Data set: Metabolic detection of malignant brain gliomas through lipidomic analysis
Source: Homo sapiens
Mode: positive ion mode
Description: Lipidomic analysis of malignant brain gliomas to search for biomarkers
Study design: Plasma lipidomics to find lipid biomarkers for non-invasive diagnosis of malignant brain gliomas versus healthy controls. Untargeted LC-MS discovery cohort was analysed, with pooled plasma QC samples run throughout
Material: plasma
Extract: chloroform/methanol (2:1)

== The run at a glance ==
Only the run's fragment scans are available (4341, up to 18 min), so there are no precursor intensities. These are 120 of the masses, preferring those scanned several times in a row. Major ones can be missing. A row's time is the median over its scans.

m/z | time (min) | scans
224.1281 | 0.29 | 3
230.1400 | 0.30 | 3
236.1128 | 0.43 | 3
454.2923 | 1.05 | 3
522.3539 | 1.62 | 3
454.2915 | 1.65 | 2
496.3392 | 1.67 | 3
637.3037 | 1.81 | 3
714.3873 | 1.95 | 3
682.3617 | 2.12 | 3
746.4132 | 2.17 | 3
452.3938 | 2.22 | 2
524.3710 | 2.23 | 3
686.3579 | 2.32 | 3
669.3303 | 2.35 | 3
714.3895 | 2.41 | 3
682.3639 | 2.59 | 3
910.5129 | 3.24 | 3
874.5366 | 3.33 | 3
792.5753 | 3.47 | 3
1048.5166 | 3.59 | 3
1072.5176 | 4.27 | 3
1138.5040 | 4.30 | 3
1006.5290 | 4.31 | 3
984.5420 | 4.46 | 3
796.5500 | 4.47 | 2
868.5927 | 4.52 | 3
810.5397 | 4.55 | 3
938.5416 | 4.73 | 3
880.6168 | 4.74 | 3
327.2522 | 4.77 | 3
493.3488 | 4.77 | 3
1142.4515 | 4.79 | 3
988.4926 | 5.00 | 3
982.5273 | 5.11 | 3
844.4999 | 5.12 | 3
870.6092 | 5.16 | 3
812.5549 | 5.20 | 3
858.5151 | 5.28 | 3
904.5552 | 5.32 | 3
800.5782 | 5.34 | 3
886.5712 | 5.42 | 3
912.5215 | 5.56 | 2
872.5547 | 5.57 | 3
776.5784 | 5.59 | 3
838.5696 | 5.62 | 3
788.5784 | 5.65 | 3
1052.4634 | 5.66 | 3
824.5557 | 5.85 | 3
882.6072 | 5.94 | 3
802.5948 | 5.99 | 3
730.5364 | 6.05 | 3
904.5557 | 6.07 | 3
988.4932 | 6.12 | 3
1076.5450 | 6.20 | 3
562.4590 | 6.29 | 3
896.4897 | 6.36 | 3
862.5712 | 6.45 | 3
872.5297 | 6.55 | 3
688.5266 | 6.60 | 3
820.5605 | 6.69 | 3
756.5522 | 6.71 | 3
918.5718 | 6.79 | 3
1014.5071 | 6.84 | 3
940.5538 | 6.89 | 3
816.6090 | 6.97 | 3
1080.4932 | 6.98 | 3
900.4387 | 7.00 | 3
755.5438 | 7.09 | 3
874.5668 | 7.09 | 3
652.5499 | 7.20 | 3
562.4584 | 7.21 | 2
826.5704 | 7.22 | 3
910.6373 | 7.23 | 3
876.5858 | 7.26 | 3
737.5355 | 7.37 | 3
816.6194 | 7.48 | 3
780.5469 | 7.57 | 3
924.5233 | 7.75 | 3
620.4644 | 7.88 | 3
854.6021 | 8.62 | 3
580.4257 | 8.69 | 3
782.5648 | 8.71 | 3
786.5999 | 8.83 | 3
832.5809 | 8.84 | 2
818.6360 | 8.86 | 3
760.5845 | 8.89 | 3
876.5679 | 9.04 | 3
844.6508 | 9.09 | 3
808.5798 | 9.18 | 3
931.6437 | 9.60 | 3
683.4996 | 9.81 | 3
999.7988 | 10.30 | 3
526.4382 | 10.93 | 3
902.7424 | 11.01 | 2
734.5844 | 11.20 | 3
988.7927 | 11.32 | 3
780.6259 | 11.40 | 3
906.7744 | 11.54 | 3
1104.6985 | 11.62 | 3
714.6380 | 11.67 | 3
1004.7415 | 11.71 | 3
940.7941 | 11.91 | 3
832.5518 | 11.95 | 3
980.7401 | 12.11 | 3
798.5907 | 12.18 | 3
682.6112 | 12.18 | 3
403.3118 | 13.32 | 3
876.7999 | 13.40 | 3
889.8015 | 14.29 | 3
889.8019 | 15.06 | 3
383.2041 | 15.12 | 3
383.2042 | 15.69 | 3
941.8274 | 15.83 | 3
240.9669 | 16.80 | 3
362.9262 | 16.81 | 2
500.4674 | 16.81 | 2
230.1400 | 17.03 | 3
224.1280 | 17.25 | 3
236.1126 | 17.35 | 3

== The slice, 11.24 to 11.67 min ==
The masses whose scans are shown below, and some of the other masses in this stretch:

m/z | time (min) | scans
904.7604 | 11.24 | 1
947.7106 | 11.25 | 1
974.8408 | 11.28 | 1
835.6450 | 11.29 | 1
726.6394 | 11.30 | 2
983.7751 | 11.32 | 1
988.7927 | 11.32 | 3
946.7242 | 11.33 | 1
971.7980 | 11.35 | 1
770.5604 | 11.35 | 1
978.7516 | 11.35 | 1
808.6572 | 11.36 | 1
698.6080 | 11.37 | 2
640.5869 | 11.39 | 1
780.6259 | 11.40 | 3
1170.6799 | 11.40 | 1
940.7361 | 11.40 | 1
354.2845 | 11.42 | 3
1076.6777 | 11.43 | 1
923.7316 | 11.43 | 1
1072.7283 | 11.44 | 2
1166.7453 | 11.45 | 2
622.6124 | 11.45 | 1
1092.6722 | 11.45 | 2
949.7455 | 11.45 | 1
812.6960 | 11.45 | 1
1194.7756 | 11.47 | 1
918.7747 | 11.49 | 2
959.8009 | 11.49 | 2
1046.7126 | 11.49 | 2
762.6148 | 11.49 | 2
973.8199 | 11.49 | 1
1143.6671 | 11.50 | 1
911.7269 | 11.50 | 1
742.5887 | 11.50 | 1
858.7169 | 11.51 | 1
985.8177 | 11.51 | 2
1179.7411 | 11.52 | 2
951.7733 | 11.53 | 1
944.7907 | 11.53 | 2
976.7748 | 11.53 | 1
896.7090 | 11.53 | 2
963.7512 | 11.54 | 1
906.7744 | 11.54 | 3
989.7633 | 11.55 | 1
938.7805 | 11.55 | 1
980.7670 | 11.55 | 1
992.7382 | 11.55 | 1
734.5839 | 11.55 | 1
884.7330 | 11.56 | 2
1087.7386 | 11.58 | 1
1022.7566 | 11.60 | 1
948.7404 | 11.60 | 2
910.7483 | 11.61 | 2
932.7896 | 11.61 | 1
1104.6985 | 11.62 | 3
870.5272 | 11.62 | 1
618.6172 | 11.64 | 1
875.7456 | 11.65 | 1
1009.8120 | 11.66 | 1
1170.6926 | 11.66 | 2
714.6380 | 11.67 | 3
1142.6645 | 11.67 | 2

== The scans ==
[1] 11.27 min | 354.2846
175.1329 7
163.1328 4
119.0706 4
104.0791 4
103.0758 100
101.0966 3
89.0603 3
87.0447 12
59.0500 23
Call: C17H40NO6+; most likely C17H36O6 as [M+NH4]+. No structure assigned. Likely class: Organooxygen compounds.
Peak formulas, by exact mass:
59.0500: C3H7O+
87.0447: C4H7O2+
103.0758: C5H11O2+
175.1329: C9H19O3+
Chance of each structure for C17H36O6 [M+NH4]+:
CCCCOCCOCCOCOCCOCCOCCCC: 42%
none of these: 58%

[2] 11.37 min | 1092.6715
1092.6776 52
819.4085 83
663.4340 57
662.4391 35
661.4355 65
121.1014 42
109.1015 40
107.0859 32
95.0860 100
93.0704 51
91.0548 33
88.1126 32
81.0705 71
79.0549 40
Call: Low-mass fragments fit 121.1014 C9H13+, 109.1015 C8H13+, 107.0859 C8H11+, 95.0860 C7H11+, 93.0704 C7H9+, 91.0548 C7H7+, 88.1126 C5H14N+, 81.0705 C6H9+, 79.0549 C6H7+. Commonly read as 91.0548 (benzyl or tropylium), though other structures fit.

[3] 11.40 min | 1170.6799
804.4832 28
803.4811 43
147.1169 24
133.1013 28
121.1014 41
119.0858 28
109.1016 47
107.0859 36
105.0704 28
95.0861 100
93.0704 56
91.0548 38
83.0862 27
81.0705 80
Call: Low-mass fragments fit 147.1169 C11H15+, 133.1013 C10H13+, 121.1014 C9H13+, 119.0858 C9H11+, 109.1016 C8H13+, 107.0859 C8H11+, 105.0704 C8H9+, 95.0861 C7H11+, 93.0704 C7H9+, 91.0548 C7H7+, 83.0862 C6H11+, 81.0705 C6H9+. Commonly read as 91.0548 (benzyl or tropylium), though other structures fit.

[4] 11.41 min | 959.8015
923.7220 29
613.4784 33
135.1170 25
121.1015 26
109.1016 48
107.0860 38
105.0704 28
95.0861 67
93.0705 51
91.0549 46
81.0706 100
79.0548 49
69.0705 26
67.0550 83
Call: The ion is C58H107N2O8+. This ion alone may not settle the call.
Peak formulas, by exact mass:
67.0550: C5H7+
69.0705: C5H9+
79.0548: C6H7+
81.0706: C6H9+
91.0549: C7H7+
93.0705: C7H9+
95.0861: C7H11+
105.0704: C8H9+
107.0860: C8H11+
109.1016: C8H13+
121.1015: C9H13+
135.1170: C10H15+
613.4784: C34H65N2O7+

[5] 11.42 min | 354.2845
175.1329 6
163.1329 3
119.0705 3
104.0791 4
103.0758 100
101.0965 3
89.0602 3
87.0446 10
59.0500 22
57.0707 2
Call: C17H40NO6+; most likely C17H36O6 as [M+NH4]+. No structure assigned. Likely class: Organooxygen compounds.
Peak formulas, by exact mass:
59.0500: C3H7O+
87.0446: C4H7O2+
103.0758: C5H11O2+
175.1329: C9H19O3+
Chance of each structure for C17H36O6 [M+NH4]+:
CCCCOCCOCCOCOCCOCCOCCCC: 42%
none of these: 58%

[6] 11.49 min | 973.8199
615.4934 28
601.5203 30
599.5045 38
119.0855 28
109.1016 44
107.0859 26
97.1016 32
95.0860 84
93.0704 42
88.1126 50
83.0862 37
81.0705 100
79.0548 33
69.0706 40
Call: Low-mass fragments fit 119.0855 C9H11+, 109.1016 C8H13+, 107.0859 C8H11+, 97.1016 C7H13+, 95.0860 C7H11+, 93.0704 C7H9+, 88.1126 C5H14N+, 83.0862 C6H11+, 81.0705 C6H9+, 79.0548 C6H7+, 69.0706 C5H9+.

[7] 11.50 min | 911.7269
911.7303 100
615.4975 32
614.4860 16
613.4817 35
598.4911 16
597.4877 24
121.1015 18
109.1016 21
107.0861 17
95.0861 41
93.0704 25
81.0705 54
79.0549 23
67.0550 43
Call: Tentative composition C55H100NaO8+.
Peak formulas, by exact mass:
67.0550: C5H7+
79.0549: C6H7+
81.0705: C6H9+
93.0704: C7H9+
95.0861: C7H11+
107.0861: C8H11+
109.1016: C8H13+
121.1015: C9H13+
598.4911: C37H67NaO4+•
911.7303: C55H100NaO8+ (precursor)

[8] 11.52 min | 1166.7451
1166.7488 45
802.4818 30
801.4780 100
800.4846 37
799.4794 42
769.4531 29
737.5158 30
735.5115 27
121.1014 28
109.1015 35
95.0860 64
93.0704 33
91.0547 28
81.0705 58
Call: Low-mass fragments fit 121.1014 C9H13+, 109.1015 C8H13+, 95.0860 C7H11+, 93.0704 C7H9+, 91.0547 C7H7+, 81.0705 C6H9+. Commonly read as 91.0547 (benzyl or tropylium), though other structures fit.

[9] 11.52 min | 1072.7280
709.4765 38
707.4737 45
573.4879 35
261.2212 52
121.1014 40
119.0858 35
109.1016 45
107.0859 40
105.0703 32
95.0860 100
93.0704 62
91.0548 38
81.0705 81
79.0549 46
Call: Low-mass fragments fit 121.1014 C9H13+, 119.0858 C9H11+, 109.1016 C8H13+, 107.0859 C8H11+, 105.0703 C8H9+, 95.0860 C7H11+, 93.0704 C7H9+, 91.0548 C7H7+, 81.0705 C6H9+, 79.0549 C6H7+. Commonly read as 91.0548 (benzyl or tropylium), though other structures fit.

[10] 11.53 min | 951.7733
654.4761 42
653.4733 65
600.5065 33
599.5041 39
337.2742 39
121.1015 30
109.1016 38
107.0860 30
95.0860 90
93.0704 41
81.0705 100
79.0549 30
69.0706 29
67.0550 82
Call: Low-mass fragments fit 121.1015 C9H13+, 109.1016 C8H13+, 107.0860 C8H11+, 95.0860 C7H11+, 93.0704 C7H9+, 81.0705 C6H9+, 79.0549 C6H7+, 69.0706 C5H9+, 67.0550 C5H7+.

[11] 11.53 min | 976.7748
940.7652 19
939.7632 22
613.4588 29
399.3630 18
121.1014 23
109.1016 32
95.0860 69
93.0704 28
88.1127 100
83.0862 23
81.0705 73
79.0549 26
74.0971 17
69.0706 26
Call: Tentative composition C56H107NNaO10+. This ion alone may not settle the call.
Peak formulas, by exact mass:
69.0706: C5H9+
74.0971: C4H12N+
79.0549: C6H7+
81.0705: C6H9+
83.0862: C6H11+
88.1127: C5H14N+
93.0704: C7H9+
95.0860: C7H11+
109.1016: C8H13+
121.1014: C9H13+
613.4588: C34H63NO8+•

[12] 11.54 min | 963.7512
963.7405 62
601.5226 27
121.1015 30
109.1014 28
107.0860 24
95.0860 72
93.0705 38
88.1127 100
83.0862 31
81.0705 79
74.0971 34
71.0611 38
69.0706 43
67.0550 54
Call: Low-mass fragments fit 121.1015 C9H13+, 109.1014 C8H13+, 107.0860 C8H11+, 95.0860 C7H11+, 93.0705 C7H9+, 88.1127 C5H14N+, 83.0862 C6H11+, 81.0705 C6H9+, 74.0971 C4H12N+, 71.0611 C3H7N2+, 69.0706 C5H9+, 67.0550 C5H7+.

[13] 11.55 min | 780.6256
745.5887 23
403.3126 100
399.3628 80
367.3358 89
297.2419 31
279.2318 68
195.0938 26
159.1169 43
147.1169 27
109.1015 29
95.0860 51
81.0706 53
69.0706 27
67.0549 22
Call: Precursor loses H2O + NH3 to 745.5887. Low-mass fragments fit 159.1169 C12H15+, 147.1169 C11H15+, 109.1015 C8H13+, 95.0860 C7H11+, 81.0706 C6H9+, 69.0706 C5H9+, 67.0549 C5H7+.

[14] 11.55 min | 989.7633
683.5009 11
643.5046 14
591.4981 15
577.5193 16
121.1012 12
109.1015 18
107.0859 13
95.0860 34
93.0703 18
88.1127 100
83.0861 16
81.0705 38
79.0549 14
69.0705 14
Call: Low-mass fragments fit 121.1012 C9H13+, 109.1015 C8H13+, 107.0859 C8H11+, 95.0860 C7H11+, 93.0703 C7H9+, 88.1127 C5H14N+, 83.0861 C6H11+, 81.0705 C6H9+, 79.0549 C6H7+, 69.0705 C5H9+.

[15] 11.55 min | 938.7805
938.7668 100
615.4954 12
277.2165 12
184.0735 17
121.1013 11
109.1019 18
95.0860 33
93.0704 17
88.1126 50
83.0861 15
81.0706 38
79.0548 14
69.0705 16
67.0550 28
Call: Low-mass fragments fit 121.1013 C9H13+, 109.1019 C8H13+, 95.0860 C7H11+, 93.0704 C7H9+, 88.1126 C5H14N+, 83.0861 C6H11+, 81.0706 C6H9+, 79.0548 C6H7+, 69.0705 C5H9+, 67.0550 C5H7+.

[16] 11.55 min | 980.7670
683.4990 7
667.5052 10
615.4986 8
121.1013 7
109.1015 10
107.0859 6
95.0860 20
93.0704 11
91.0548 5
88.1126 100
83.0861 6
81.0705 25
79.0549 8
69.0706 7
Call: Low-mass fragments fit 121.1013 C9H13+, 109.1015 C8H13+, 107.0859 C8H11+, 95.0860 C7H11+, 93.0704 C7H9+, 91.0548 C7H7+, 88.1126 C5H14N+, 83.0861 C6H11+, 81.0705 C6H9+, 79.0549 C6H7+, 69.0706 C5H9+.

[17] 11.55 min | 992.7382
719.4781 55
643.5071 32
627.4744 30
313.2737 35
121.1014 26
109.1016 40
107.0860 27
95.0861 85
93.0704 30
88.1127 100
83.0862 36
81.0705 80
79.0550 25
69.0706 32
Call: Low-mass fragments fit 121.1014 C9H13+, 109.1016 C8H13+, 107.0860 C8H11+, 95.0861 C7H11+, 93.0704 C7H9+, 88.1127 C5H14N+, 83.0862 C6H11+, 81.0705 C6H9+, 79.0550 C6H7+, 69.0706 C5H9+.

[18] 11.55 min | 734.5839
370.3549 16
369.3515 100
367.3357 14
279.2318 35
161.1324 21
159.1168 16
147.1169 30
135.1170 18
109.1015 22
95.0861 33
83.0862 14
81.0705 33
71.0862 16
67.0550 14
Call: Low-mass fragments fit 161.1324 C12H17+, 159.1168 C12H15+, 147.1169 C11H15+, 135.1170 C10H15+, 109.1015 C8H13+, 95.0861 C7H11+, 83.0862 C6H11+, 81.0705 C6H9+, 71.0862 C5H11+, 67.0550 C5H7+.

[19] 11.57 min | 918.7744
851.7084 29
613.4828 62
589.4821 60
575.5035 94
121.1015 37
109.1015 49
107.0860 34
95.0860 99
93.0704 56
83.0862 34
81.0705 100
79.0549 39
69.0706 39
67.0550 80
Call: Tentative composition C56H104NO8+.
Peak formulas, by exact mass:
67.0550: C5H7+
69.0706: C5H9+
79.0549: C6H7+
81.0705: C6H9+
83.0862: C6H11+
93.0704: C7H9+
95.0860: C7H11+
107.0860: C8H11+
109.1015: C8H13+
121.1015: C9H13+
575.5035: C37H67O4+
589.4821: C37H65O5+

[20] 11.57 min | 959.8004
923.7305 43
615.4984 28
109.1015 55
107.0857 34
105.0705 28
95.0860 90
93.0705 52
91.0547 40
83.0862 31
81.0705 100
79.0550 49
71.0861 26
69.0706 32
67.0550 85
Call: Tentative composition C58H107N2O8+. This ion alone may not settle the call.
Peak formulas, by exact mass:
67.0550: C5H7+
69.0706: C5H9+
71.0861: C5H11+
79.0550: C6H7+
81.0705: C6H9+
83.0862: C6H11+
91.0547: C7H7+
93.0705: C7H9+
95.0860: C7H11+
105.0705: C8H9+
107.0857: C8H11+
109.1015: C8H13+

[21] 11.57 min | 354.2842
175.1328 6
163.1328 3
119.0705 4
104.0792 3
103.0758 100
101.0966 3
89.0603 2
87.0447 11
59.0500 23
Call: C17H40NO6+; most likely C17H36O6 as [M+NH4]+. No structure assigned. Likely class: Organooxygen compounds.
Peak formulas, by exact mass:
59.0500: C3H7O+
87.0447: C4H7O2+
103.0758: C5H11O2+
175.1328: C9H19O3+
Chance of each structure for C17H36O6 [M+NH4]+:
CCCCOCCOCCOCOCCOCCOCCCC: 42%
none of these: 58%

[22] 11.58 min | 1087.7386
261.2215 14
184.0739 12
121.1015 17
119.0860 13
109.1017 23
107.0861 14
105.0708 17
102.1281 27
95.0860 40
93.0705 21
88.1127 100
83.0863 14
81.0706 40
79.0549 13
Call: Low-mass fragments fit 121.1015 C9H13+, 119.0860 C9H11+, 109.1017 C8H13+, 107.0861 C8H11+, 105.0708 C8H9+, 102.1281 C6H16N+, 95.0860 C7H11+, 93.0705 C7H9+, 88.1127 C5H14N+, 83.0863 C6H11+, 81.0706 C6H9+, 79.0549 C6H7+.

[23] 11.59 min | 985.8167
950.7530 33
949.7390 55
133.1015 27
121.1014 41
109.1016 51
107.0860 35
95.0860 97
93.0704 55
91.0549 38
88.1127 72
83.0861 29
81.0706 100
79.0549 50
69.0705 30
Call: Low-mass fragments fit 133.1015 C10H13+, 121.1014 C9H13+, 109.1016 C8H13+, 107.0860 C8H11+, 95.0860 C7H11+, 93.0704 C7H9+, 91.0549 C7H7+, 88.1127 C5H14N+, 83.0861 C6H11+, 81.0706 C6H9+, 79.0549 C6H7+, 69.0705 C5H9+. Commonly read as 91.0549 (benzyl or tropylium), though other structures fit.

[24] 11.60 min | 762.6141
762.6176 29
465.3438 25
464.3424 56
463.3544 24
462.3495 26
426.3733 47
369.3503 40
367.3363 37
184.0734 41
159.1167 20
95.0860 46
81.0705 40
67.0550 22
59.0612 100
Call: Low-mass fragments fit 159.1167 C12H15+, 95.0860 C7H11+, 81.0705 C6H9+, 67.0550 C5H7+, 59.0612 C2H7N2+.

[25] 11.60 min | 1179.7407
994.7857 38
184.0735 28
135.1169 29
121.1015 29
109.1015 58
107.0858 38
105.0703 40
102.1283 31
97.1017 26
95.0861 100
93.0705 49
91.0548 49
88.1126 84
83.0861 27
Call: Low-mass fragments fit 135.1169 C10H15+, 121.1015 C9H13+, 109.1015 C8H13+, 107.0858 C8H11+, 105.0703 C8H9+, 102.1283 C6H16N+, 97.1017 C7H13+, 95.0861 C7H11+, 93.0705 C7H9+, 91.0548 C7H7+, 88.1126 C5H14N+, 83.0861 C6H11+. Commonly read as 91.0548 (benzyl or tropylium), though other structures fit.

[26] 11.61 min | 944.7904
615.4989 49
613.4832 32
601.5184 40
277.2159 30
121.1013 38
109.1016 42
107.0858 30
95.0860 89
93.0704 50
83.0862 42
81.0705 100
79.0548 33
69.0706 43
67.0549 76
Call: Tentative composition C58H106NO8+. This scan alone may not settle the call.
Peak formulas, by exact mass:
67.0549: C5H7+
69.0706: C5H9+
79.0548: C6H7+
81.0705: C6H9+
83.0862: C6H11+
93.0704: C7H9+
95.0860: C7H11+
107.0858: C8H11+
109.1016: C8H13+
121.1013: C9H13+
277.2159: C18H29O2+
601.5184: C39H69O4+
613.4832: C39H65O5+
615.4989: C39H67O5+

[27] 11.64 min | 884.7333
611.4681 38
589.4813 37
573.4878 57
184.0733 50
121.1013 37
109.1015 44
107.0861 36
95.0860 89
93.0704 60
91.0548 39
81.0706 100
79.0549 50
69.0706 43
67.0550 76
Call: Precursor ion composition C55H98NO7+; no structure assigned.
Peak formulas, by exact mass:
67.0550: C5H7+
69.0706: C5H9+
79.0549: C6H7+
81.0706: C6H9+
91.0548: C7H7+
93.0704: C7H9+
95.0860: C7H11+
107.0861: C8H11+
109.1015: C8H13+
121.1013: C9H13+
573.4878: C37H65O4+
589.4813: C37H65O5+
611.4681: C39H63O5+

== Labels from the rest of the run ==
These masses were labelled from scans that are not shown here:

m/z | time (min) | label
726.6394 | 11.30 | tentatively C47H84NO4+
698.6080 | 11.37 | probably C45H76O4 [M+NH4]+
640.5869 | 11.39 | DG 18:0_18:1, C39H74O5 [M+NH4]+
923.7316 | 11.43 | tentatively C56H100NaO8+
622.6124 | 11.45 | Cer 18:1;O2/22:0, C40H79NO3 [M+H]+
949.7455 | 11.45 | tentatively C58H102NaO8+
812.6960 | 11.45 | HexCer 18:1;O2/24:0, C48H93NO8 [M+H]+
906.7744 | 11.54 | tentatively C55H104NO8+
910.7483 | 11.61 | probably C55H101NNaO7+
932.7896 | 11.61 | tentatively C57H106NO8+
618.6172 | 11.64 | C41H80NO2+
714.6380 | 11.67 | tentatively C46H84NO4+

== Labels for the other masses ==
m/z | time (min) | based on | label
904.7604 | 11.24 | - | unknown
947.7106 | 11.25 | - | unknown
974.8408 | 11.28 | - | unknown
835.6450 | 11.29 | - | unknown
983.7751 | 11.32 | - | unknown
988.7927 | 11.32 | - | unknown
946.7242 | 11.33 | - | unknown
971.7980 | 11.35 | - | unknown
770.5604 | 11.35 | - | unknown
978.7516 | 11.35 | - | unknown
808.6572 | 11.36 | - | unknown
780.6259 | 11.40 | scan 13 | unknown
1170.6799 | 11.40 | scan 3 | unknown
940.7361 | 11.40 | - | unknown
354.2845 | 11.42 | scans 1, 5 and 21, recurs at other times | probably C17H36O6 [M+NH4]+ (perhaps background, or a peak's tail)
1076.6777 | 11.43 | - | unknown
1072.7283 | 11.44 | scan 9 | unknown
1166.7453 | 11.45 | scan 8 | unknown
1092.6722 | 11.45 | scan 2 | unknown
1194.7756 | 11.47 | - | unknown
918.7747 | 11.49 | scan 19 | tentatively C56H104NO8+
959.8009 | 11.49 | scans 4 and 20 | probably C58H107N2O8+
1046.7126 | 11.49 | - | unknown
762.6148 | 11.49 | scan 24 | unknown
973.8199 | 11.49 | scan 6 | unknown
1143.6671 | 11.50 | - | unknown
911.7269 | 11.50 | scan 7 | tentatively C55H100NaO8+
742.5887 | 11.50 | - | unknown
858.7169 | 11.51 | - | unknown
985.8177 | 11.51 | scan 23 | unknown
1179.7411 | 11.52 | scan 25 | unknown
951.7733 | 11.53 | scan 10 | unknown
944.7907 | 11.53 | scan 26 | tentatively C58H106NO8+
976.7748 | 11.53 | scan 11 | tentatively C56H107NNaO10+
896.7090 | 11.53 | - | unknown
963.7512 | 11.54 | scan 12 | unknown
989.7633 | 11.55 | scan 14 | unknown
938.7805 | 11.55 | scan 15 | unknown
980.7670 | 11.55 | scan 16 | unknown
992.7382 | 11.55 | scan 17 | unknown
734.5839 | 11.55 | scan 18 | unknown
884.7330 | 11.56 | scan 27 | C55H98NO7+
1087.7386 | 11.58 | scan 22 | unknown
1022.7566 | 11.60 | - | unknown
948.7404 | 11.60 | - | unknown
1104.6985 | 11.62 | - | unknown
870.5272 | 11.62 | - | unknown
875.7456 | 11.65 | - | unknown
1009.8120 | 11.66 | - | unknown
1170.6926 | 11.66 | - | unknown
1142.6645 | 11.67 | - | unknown